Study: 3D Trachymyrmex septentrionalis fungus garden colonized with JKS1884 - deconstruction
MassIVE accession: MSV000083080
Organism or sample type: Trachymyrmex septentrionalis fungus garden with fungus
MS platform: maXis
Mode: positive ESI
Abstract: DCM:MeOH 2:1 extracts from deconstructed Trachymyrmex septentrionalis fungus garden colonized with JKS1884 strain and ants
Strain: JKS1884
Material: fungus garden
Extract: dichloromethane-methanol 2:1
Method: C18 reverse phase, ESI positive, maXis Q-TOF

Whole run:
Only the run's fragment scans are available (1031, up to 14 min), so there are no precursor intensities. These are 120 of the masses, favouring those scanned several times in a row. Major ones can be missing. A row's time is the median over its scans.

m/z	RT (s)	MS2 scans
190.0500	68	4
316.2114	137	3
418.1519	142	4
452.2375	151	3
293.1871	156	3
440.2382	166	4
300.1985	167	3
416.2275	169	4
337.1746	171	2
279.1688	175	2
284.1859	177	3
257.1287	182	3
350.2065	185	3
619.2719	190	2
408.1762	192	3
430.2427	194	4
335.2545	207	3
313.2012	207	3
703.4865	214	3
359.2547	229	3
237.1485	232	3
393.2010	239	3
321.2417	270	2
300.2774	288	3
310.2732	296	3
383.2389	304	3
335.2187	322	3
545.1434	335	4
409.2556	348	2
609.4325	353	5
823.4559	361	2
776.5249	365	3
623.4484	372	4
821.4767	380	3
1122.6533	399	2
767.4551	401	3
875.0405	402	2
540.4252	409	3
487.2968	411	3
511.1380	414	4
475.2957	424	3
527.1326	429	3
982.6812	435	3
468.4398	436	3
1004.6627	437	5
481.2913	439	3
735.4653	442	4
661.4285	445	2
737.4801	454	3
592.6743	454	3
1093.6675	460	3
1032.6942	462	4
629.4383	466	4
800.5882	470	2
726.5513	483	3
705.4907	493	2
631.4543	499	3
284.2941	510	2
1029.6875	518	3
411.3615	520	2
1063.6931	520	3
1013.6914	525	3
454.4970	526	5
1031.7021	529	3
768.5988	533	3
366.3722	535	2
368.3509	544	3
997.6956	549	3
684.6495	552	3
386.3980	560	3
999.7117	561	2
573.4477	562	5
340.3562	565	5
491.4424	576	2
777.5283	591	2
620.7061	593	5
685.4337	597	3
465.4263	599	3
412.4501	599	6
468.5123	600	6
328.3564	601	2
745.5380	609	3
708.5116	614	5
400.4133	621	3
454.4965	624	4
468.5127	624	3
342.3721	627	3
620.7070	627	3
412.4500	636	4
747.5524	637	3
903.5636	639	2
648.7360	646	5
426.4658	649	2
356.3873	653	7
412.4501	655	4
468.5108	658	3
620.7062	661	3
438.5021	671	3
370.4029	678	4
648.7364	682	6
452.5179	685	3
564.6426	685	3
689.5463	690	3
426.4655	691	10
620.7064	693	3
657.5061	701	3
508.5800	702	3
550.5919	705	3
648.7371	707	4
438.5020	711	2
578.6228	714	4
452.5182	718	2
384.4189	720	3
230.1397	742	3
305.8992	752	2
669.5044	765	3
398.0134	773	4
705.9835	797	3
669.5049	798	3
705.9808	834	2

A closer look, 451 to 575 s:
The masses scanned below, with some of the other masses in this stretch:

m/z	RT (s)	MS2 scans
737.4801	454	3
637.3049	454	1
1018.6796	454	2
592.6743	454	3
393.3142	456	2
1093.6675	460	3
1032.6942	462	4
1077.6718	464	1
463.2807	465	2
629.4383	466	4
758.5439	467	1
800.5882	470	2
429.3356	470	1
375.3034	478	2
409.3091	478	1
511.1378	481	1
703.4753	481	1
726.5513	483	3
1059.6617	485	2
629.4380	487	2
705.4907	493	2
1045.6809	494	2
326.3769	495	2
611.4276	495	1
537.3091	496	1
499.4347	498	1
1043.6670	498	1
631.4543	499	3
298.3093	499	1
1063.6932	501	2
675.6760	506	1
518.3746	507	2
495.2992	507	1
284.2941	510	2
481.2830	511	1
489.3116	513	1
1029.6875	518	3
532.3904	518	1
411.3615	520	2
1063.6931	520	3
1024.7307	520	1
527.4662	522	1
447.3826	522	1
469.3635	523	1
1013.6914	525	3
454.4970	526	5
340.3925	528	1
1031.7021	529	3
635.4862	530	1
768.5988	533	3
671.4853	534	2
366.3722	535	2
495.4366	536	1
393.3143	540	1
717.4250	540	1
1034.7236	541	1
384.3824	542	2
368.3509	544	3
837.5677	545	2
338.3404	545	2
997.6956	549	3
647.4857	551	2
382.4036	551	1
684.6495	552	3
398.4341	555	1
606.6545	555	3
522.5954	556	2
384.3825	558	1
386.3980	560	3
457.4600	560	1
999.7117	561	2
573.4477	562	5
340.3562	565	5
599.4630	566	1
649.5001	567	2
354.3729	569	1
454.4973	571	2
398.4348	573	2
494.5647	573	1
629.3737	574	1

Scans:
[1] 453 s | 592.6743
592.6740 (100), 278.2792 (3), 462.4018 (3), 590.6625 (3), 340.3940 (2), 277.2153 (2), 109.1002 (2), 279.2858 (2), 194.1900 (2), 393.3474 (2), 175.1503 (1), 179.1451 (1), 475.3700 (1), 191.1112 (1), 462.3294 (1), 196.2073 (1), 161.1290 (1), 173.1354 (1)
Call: The ion is C41H86N+. A better scan would help confirm this.

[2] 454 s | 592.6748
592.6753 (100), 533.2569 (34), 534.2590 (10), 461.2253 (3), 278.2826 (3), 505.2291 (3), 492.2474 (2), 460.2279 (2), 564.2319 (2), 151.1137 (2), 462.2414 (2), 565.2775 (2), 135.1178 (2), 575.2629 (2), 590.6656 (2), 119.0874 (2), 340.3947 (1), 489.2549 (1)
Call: The ion is C41H86N+. A better scan would help confirm this.

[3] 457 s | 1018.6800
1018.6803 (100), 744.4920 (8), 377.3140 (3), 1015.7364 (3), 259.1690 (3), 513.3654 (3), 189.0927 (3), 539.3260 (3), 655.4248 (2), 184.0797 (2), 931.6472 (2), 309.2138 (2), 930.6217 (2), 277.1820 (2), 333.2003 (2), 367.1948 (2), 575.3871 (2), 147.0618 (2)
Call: [M+H-H2O]+ of C53H93N7O13; probably Surfactin C, CC(C)CCCCCCCCCC1CC(O)=NC(CCC(=O)O)C(O)=NC(CC(C)C)C(O)=NC(CC(C)C)C(O)=NC(C(C)C)C(O)=NC(CC(=O)O)C(O)=NC(CC(C)C)C(O)=NC(CC(C)C)C(=O)O1 or a near isomer. A better scan would help confirm this. Estimated probability 0.83.
Peak formulas, by exact mass:
- 259.1690 = C17H23O2+
- 277.1820 = C20H23N+•
- 309.2138 = C12H29N4O5+
- 377.3140 = C18H41N4O4+
- 930.6217 = C50H84N5O11+ loss of C3H8N2O
- 931.6472 = C50H87N6O10+ loss of C3H5NO2
- 1018.6803 = C53H92N7O12+ precursor
Candidates for C53H93N7O13 [M+H-H2O]+, with the chance of each:
- Surfactin C, CC(C)CCCCCCCCCC1CC(O)=NC(CCC(=O)O)C(O)=NC(CC(C)C)C(O)=NC(CC(C)C)C(O)=NC(C(C)C)C(O)=NC(CC(=O)O)C(O)=NC(CC(C)C)C(O)=NC(CC(C)C)C(=O)O1: 0.20
- none of these: 0.80

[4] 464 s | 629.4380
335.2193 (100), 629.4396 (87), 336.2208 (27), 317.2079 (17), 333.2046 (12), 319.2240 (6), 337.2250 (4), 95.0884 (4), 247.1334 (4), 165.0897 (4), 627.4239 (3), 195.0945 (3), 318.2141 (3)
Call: Ion C36H62NaO7+, likely [M+Na]+ of C36H62O7; structure open. Estimated probability 0.75.
Peak formulas, by exact mass:
- 317.2079 = C18H30NaO3+
- 319.2240 = C18H32NaO3+
- 335.2193 = C18H32NaO4+
- 629.4396 = C36H62NaO7+ precursor

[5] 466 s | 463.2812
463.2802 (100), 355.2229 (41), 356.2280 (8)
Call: Ion C28H40NaO4+, likely [M+Na]+ of C28H40O4; structure open. Estimated probability 0.74.
Peak formulas, by exact mass:
- 355.2229 = C21H32NaO3+
- 463.2802 = C28H40NaO4+ precursor
Candidates for C28H40O4 [M+Na]+, with the chance of each:
- Jiangxienone, CC(C)C(C)C=CC(C)C1CCC2C(=CC(=O)OC3(C)CCC=CC3=O)C(=O)CCC21C: 0.48
- none of these: 0.52

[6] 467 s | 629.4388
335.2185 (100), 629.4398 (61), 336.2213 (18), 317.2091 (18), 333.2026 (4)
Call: Ion C36H62NaO7+, likely [M+Na]+ of C36H62O7; structure open. Estimated probability 0.76.
Peak formulas, by exact mass:
- 317.2091 = C18H30NaO3+
- 333.2026 = C18H30NaO4+
- 335.2185 = C18H32NaO4+
- 629.4398 = C36H62NaO7+ precursor

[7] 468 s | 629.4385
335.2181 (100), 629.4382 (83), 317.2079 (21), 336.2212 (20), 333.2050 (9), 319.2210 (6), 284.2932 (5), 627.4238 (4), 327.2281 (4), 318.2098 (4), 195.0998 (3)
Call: Ion C36H62NaO7+, likely [M+Na]+ of C36H62O7; structure open. Estimated probability 0.76.
Peak formulas, by exact mass:
- 317.2079 = C18H30NaO3+
- 335.2181 = C18H32NaO4+
- 629.4382 = C36H62NaO7+ precursor

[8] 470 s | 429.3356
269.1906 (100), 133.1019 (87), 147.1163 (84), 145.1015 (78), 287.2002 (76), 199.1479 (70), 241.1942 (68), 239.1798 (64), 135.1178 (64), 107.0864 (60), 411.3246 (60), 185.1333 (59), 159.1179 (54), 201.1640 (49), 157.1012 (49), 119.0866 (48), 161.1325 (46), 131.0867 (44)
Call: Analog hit: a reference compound | COC(=O)CCC(C)C1CC(O)C2C3C(O)CC4CC(O)CCC4(C)C3CCC12C | [M+H-2H2O]+ | delta +42.0470 | +C3H6. That gives C28H45O3+. The scaffold is a hypothesis.
Peak formulas, by exact mass:
- 107.0864 = C8H11+
- 119.0866 = C9H11+
- 131.0867 = C10H11+
- 133.1019 = C10H13+
- 135.1178 = C10H15+
- 145.1015 = C11H13+
- 147.1163 = C11H15+
- 157.1012 = C12H13+
- 159.1179 = C12H15+
- 161.1325 = C12H17+
- 185.1333 = C14H17+
- 199.1479 = C15H19+
- 201.1640 = C15H21+
- 239.1798 = C18H23+
- 241.1942 = C18H25+
- 269.1906 = C19H25O+
- 411.3246 = C28H43O2+ loss of H2O

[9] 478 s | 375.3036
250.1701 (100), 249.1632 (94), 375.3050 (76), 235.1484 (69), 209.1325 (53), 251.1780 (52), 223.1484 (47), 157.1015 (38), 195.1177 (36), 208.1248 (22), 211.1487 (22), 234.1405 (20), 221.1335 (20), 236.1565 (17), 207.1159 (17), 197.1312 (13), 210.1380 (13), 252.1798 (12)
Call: The ion is C28H39+. A better scan would help confirm this. Estimated probability 0.90.
Peak formulas, by exact mass:
- 157.1015 = C12H13+
- 195.1177 = C15H15+
- 208.1248 = C16H16+•
- 209.1325 = C16H17+
- 211.1487 = C16H19+
- 221.1335 = C17H17+
- 223.1484 = C17H19+
- 234.1405 = C18H18+•
- 235.1484 = C18H19+
- 236.1565 = C18H20+•
- 249.1632 = C19H21+
- 375.3050 = C28H39+ precursor

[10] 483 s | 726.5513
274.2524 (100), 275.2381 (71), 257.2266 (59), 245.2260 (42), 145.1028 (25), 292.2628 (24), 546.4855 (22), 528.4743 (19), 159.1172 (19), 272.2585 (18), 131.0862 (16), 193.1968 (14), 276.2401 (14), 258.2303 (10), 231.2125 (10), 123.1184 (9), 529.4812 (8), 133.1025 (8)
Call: Ion C41H76NO9+, likely [M+H]+ of C41H75NO9; structure open. Estimated probability 0.95. Likely class: Sphingolipids.
Peak formulas, by exact mass:
- 131.0862 = C10H11+
- 159.1172 = C12H15+
- 245.2260 = C18H29+
- 257.2266 = C19H29+
- 272.2585 = C16H34NO2+
- 274.2524 = C19H32N+
- 275.2381 = C19H31O+
- 292.2628 = C19H34NO+
- 529.4812 = C32H65O5+

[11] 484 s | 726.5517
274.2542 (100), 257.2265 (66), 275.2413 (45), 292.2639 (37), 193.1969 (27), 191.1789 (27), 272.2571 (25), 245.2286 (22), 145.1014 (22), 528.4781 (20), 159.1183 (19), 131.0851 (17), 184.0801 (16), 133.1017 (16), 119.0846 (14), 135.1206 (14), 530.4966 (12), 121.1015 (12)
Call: Ion C41H76NO9+, likely [M+H]+ of C41H75NO9; structure open. Estimated probability 0.92. Likely class: Sphingolipids.
Peak formulas, by exact mass:
- 121.1015 = C9H13+
- 131.0851 = C10H11+
- 133.1017 = C10H13+
- 145.1014 = C11H13+
- 191.1789 = C14H23+
- 257.2265 = C19H29+
- 274.2542 = C19H32N+
- 292.2639 = C19H34NO+
- 528.4781 = C35H62NO2+
- 530.4966 = C35H64NO2+

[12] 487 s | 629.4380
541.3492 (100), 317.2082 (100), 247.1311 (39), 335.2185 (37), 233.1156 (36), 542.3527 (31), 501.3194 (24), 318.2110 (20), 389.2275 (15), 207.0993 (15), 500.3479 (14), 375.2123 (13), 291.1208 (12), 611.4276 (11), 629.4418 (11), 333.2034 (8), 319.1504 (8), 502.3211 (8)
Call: Mass differences fit H2O to 611.4276. No confident formula. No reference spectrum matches.

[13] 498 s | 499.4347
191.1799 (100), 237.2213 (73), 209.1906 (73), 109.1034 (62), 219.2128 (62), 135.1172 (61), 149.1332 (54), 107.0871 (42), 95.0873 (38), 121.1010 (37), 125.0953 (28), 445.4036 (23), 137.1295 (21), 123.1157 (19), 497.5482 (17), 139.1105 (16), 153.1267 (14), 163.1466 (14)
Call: Ion C30H59O5+, likely [M+H]+ of C30H58O5; structure open. Estimated probability 0.95.
Peak formulas, by exact mass:
- 121.1010 = C9H13+
- 125.0953 = C8H13O+
- 135.1172 = C10H15+
- 149.1332 = C11H17+
- 153.1267 = C10H17O+
- 191.1799 = C14H23+
- 209.1906 = C14H25O+
- 237.2213 = C16H29O+
- 445.4036 = C30H53O2+ loss of 3 H2O

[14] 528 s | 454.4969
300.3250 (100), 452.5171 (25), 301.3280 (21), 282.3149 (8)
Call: Tentative composition C30H64NO+. Estimated probability 0.81.
Peak formulas, by exact mass:
- 282.3149 = C19H40N+
- 300.3250 = C19H42NO+

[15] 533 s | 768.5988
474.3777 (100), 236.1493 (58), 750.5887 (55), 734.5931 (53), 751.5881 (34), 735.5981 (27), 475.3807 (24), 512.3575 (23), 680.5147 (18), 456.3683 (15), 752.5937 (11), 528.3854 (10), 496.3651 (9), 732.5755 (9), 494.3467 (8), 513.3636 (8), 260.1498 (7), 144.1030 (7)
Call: Mass differences fit H2O to 750.5887. Small ions: 144.1030 C7H14NO2+. No confident formula. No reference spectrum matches.

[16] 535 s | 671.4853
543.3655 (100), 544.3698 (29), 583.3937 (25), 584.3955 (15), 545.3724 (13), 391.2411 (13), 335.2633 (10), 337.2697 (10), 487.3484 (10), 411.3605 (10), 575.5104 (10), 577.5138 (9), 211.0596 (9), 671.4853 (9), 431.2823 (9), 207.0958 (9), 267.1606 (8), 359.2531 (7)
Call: Tentative composition C39H68NaO7+. The call may need more than this one scan.

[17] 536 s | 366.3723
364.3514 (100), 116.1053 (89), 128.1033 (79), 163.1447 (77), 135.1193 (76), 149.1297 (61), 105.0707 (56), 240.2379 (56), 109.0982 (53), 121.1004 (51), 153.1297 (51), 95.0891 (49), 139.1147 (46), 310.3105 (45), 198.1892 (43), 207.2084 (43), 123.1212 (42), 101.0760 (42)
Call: Tentative composition C24H48NO+. A better scan would help confirm this. Some main peaks are unassigned, so the spectrum may be mixed.

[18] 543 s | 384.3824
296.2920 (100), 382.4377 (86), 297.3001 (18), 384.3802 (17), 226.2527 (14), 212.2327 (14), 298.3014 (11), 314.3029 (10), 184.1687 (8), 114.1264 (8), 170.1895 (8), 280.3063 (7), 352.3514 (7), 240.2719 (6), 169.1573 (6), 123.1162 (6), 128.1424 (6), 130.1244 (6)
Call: The ion is C24H50NO2+. A better scan would help confirm this.

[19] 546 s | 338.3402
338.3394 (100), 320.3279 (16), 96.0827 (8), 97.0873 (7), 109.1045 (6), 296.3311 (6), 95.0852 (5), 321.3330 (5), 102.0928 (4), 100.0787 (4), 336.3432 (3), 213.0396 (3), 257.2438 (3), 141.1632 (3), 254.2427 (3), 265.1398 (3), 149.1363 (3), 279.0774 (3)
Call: Mass differences fit C2H2O to 296.3311. Small ions: 141.1632 C10H21+, 95.0852 C7H11+. No confident formula. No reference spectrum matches.

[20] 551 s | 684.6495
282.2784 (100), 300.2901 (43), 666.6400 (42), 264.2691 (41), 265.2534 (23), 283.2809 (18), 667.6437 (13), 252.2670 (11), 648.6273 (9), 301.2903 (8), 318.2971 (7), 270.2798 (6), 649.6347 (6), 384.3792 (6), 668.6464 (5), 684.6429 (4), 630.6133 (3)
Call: A weak lead: Cer 42:0;O4, C42H85NO5, [M+H]+. Estimated probability 0.53.
Peak formulas, by exact mass:
- 264.2691 = C18H34N+
- 265.2534 = C18H33O+
- 270.2798 = C17H36NO+
- 282.2784 = C18H36NO+
- 300.2901 = C18H38NO2+
- 301.2903 = C22H37+
- 648.6273 = C42H82NO3+ loss of 2 H2O
- 666.6400 = C42H84NO4+ loss of H2O
- 684.6429 = C42H86NO5+ precursor

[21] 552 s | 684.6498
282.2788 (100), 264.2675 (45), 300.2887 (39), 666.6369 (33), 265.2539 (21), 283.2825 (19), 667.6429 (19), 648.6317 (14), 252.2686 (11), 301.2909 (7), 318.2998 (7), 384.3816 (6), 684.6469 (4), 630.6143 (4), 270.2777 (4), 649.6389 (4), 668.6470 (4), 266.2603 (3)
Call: A weak lead: Cer 42:0;O4, C42H85NO5, [M+H]+. Estimated probability 0.53.
Peak formulas, by exact mass:
- 252.2686 = C17H34N+
- 264.2675 = C18H34N+
- 265.2539 = C18H33O+
- 282.2788 = C18H36NO+
- 300.2887 = C18H38NO2+
- 318.2998 = C18H40NO3+
- 648.6317 = C42H82NO3+ loss of 2 H2O
- 666.6369 = C42H84NO4+ loss of H2O
- 684.6469 = C42H86NO5+ precursor

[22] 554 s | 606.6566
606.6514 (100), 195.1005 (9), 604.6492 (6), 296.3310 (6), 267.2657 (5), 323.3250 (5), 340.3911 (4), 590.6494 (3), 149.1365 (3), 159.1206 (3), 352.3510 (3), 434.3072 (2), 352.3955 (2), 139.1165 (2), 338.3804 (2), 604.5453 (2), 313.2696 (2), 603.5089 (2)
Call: No confident formula. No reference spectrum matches.

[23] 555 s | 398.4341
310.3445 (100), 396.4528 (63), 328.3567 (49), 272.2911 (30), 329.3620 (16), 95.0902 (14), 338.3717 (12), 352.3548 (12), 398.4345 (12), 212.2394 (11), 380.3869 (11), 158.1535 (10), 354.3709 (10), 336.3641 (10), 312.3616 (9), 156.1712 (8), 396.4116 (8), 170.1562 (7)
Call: Tentative composition C26H56NO+. A better scan would help confirm this.

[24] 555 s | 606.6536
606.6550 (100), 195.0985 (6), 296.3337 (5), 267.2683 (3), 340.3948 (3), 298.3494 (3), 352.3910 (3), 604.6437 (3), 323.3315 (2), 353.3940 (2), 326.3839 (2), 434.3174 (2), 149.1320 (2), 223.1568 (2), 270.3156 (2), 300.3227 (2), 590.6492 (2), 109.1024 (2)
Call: Small ions: 149.1320 C11H17+. No confident formula. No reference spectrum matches.

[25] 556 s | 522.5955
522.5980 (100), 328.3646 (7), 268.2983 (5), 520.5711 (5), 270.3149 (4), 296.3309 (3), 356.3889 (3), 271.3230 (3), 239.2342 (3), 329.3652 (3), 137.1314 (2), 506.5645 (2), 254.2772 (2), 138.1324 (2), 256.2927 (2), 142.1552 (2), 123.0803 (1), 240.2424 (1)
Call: Tentative composition C36H76N+.

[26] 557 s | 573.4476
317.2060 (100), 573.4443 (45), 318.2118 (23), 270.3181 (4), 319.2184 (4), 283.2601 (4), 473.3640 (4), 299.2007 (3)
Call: Tentative composition C36H61O5+. A better scan would help confirm this. Some main peaks are unassigned, so the spectrum may be mixed.

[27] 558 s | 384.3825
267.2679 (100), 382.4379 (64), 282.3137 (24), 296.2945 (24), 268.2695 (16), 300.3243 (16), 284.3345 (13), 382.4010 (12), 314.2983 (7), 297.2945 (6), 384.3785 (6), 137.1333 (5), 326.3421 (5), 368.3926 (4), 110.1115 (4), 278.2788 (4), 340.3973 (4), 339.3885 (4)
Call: Tentative composition C24H50NO2+. A better scan would help confirm this.

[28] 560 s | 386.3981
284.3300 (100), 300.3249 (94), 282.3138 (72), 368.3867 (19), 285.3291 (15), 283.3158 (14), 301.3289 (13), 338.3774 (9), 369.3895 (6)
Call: Tentative composition C24H52NO2+. Another ion of the same compound would help confirm this. Estimated probability 0.58.
Peak formulas, by exact mass:
- 284.3300 = C19H42N+
- 300.3249 = C19H42NO+ loss of C5H10O
- 338.3774 = C23H48N+ loss of CH4O2

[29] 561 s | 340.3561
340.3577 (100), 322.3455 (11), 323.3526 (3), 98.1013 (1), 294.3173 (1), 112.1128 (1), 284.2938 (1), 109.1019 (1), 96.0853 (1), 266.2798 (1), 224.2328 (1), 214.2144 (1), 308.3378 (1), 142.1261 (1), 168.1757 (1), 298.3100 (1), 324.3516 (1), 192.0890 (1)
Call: Tentative composition C22H46NO+. Estimated probability 0.87.
Peak formulas, by exact mass:
- 109.1019 = C8H13+
- 112.1128 = C7H14N+
- 168.1757 = C11H22N+
- 284.2938 = C18H38NO+ loss of C4H8
- 294.3173 = C20H40N+ loss of C2H6O
- 298.3100 = C19H40NO+ loss of C3H6
- 322.3455 = C22H44N+ loss of H2O
- 340.3577 = C22H46NO+ precursor

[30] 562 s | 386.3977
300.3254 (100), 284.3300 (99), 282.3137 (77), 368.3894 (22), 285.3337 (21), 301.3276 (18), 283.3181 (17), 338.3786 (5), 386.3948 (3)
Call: Ion C24H52NO2+, likely [M+H]+ of C24H51NO2; structure open. Estimated probability 0.72.
Peak formulas, by exact mass:
- 284.3300 = C19H42N+
- 300.3254 = C19H42NO+ loss of C5H10O
- 338.3786 = C23H48N+ loss of CH4O2
- 368.3894 = C24H50NO+ loss of H2O

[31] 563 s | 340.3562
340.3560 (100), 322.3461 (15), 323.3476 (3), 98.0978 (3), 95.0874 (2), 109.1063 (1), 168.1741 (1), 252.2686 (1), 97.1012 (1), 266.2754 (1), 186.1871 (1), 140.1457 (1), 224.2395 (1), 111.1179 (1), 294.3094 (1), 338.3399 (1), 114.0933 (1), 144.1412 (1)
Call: Ion C22H46NO+, likely [M+H]+ of C22H45NO; structure open. Estimated probability 0.89.
Peak formulas, by exact mass:
- 97.1012 = C7H13+
- 111.1179 = C8H15+
- 168.1741 = C11H22N+
- 252.2686 = C17H34N+ loss of C5H12O
- 322.3461 = C22H44N+ loss of H2O
- 340.3560 = C22H46NO+ precursor
Candidates for C22H45NO [M+H]+, with the chance of each:
- 2-[[(Z)-icos-11-enyl]amino]ethanol, CCCCCCCCC=CCCCCCCCCCCNCCO: 0.28
- 3-(nonadec-1-enylamino)propan-1-ol, CCCCCCCCCCCCCCCCCC=CNCCCO: 0.06
- CCCCCCCCCCCCCCCCC1CCC(O)C(C)N1 (in silico): 0.03
- none of these: 0.63

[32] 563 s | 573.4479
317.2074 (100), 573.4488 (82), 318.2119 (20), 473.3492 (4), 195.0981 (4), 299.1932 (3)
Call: Tentative composition C36H61O5+. A better scan would help confirm this. Some main peaks are unassigned, so the spectrum may be mixed.

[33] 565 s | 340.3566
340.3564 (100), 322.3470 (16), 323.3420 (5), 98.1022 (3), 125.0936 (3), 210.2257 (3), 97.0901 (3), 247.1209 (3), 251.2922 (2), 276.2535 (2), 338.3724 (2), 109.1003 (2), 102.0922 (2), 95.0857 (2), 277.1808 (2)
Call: Tentative composition C22H46NO+.

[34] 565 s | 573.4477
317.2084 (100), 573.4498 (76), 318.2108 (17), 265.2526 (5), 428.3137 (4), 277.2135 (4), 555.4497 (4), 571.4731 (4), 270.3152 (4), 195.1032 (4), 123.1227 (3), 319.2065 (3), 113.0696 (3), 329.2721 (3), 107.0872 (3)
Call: Tentative composition C36H61O5+. A better scan would help confirm this.

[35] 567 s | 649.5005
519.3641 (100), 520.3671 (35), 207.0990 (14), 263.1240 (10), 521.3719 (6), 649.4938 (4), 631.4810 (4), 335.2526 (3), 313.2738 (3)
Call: Tentative composition C37H70NaO7+. A better scan would help confirm this. Estimated probability 0.74.
Peak formulas, by exact mass:
- 207.0990 = C10H16NaO3+
- 519.3641 = C29H52NaO6+

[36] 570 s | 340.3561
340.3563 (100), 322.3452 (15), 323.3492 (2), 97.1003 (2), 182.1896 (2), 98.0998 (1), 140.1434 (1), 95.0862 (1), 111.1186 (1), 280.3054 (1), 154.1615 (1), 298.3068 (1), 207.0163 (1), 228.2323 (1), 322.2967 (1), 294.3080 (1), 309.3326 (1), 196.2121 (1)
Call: Tentative composition C22H46NO+. A better scan would help confirm this.

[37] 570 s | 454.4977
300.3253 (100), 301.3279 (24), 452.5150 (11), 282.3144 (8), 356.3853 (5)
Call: Tentative composition C30H64NO+. Estimated probability 0.81.
Peak formulas, by exact mass:
- 282.3144 = C19H40N+
- 300.3253 = C19H42NO+

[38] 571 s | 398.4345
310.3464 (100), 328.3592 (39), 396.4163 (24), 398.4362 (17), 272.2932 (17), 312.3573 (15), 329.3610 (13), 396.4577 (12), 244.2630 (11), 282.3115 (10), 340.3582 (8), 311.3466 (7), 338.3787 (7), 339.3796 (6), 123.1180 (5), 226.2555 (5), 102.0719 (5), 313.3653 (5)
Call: Tentative composition C26H56NO+. A better scan would help confirm this. Estimated probability 0.84.
Peak formulas, by exact mass:
- 244.2630 = C15H34NO+
- 310.3464 = C21H44N+ loss of C5H12O
- 328.3592 = C21H46NO+ loss of C5H10
- 338.3787 = C23H48N+ loss of C3H8O
- 340.3582 = C22H46NO+ loss of C4H10
- 398.4362 = C26H56NO+ precursor

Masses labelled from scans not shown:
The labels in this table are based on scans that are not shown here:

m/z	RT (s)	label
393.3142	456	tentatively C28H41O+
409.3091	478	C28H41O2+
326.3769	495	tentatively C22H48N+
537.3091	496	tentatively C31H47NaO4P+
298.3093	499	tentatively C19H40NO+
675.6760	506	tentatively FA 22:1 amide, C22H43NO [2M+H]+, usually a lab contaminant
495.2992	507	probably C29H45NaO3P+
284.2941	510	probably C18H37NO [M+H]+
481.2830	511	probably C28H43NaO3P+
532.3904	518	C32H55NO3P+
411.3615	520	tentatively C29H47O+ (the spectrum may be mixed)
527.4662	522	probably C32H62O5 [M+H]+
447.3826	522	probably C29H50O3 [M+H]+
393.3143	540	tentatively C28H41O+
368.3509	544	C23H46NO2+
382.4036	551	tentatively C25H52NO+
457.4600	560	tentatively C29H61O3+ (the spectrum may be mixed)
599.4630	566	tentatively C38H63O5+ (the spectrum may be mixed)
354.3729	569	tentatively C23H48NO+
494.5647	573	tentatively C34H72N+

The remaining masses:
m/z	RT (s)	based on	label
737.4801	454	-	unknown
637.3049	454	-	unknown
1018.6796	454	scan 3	likely Surfactin C or an isomer, C53H93N7O13 [M+H-H2O]+
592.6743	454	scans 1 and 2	probably C41H86N+
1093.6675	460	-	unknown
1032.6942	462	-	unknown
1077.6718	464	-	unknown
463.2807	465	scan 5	probably C28H40O4 [M+Na]+
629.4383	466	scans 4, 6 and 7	probably C36H62O7 [M+Na]+
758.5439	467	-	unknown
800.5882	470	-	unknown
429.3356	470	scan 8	C28H45O3+
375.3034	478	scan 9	probably C28H39+
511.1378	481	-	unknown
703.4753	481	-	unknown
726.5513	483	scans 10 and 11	probably C41H75NO9 [M+H]+
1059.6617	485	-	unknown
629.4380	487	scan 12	unknown
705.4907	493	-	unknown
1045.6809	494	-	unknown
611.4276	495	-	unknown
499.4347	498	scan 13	probably C30H58O5 [M+H]+
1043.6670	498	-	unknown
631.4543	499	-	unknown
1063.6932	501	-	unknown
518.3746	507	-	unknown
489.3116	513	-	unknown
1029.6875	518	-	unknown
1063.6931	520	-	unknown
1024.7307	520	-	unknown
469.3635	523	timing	probably [M+Na]+ of the molecule that gives 447.3826 (C29H50O3)
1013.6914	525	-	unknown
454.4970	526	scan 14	tentatively C30H64NO+
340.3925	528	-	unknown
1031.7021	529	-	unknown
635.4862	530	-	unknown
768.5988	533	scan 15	unknown
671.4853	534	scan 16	tentatively C39H68NaO7+
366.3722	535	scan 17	tentatively C24H48NO+ (the spectrum may be mixed)
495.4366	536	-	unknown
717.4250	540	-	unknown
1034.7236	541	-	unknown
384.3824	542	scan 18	probably C24H50NO2+
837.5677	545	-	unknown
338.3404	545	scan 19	unknown
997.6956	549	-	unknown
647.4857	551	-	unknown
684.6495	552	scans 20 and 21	tentatively Cer 42:0;O4, C42H85NO5 [M+H]+
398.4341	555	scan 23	tentatively C26H56NO+
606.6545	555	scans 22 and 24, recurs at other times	unknown (perhaps background, or a peak's tail)
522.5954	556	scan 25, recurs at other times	tentatively C36H76N+ (perhaps background, or a peak's tail)
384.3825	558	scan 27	tentatively C24H50NO2+
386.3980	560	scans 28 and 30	probably C24H51NO2 [M+H]+
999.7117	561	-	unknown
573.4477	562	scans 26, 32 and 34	tentatively C36H61O5+ (the spectrum may be mixed)
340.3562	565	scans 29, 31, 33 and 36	probably C22H45NO [M+H]+
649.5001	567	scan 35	tentatively C37H70NaO7+
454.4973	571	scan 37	tentatively C30H64NO+
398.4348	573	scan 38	tentatively C26H56NO+
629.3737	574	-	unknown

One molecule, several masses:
- At 522 s, 2 masses probably come from one molecule, C29H50O3: 447.3826 [M+H]+ and 469.3635 [M+Na]+.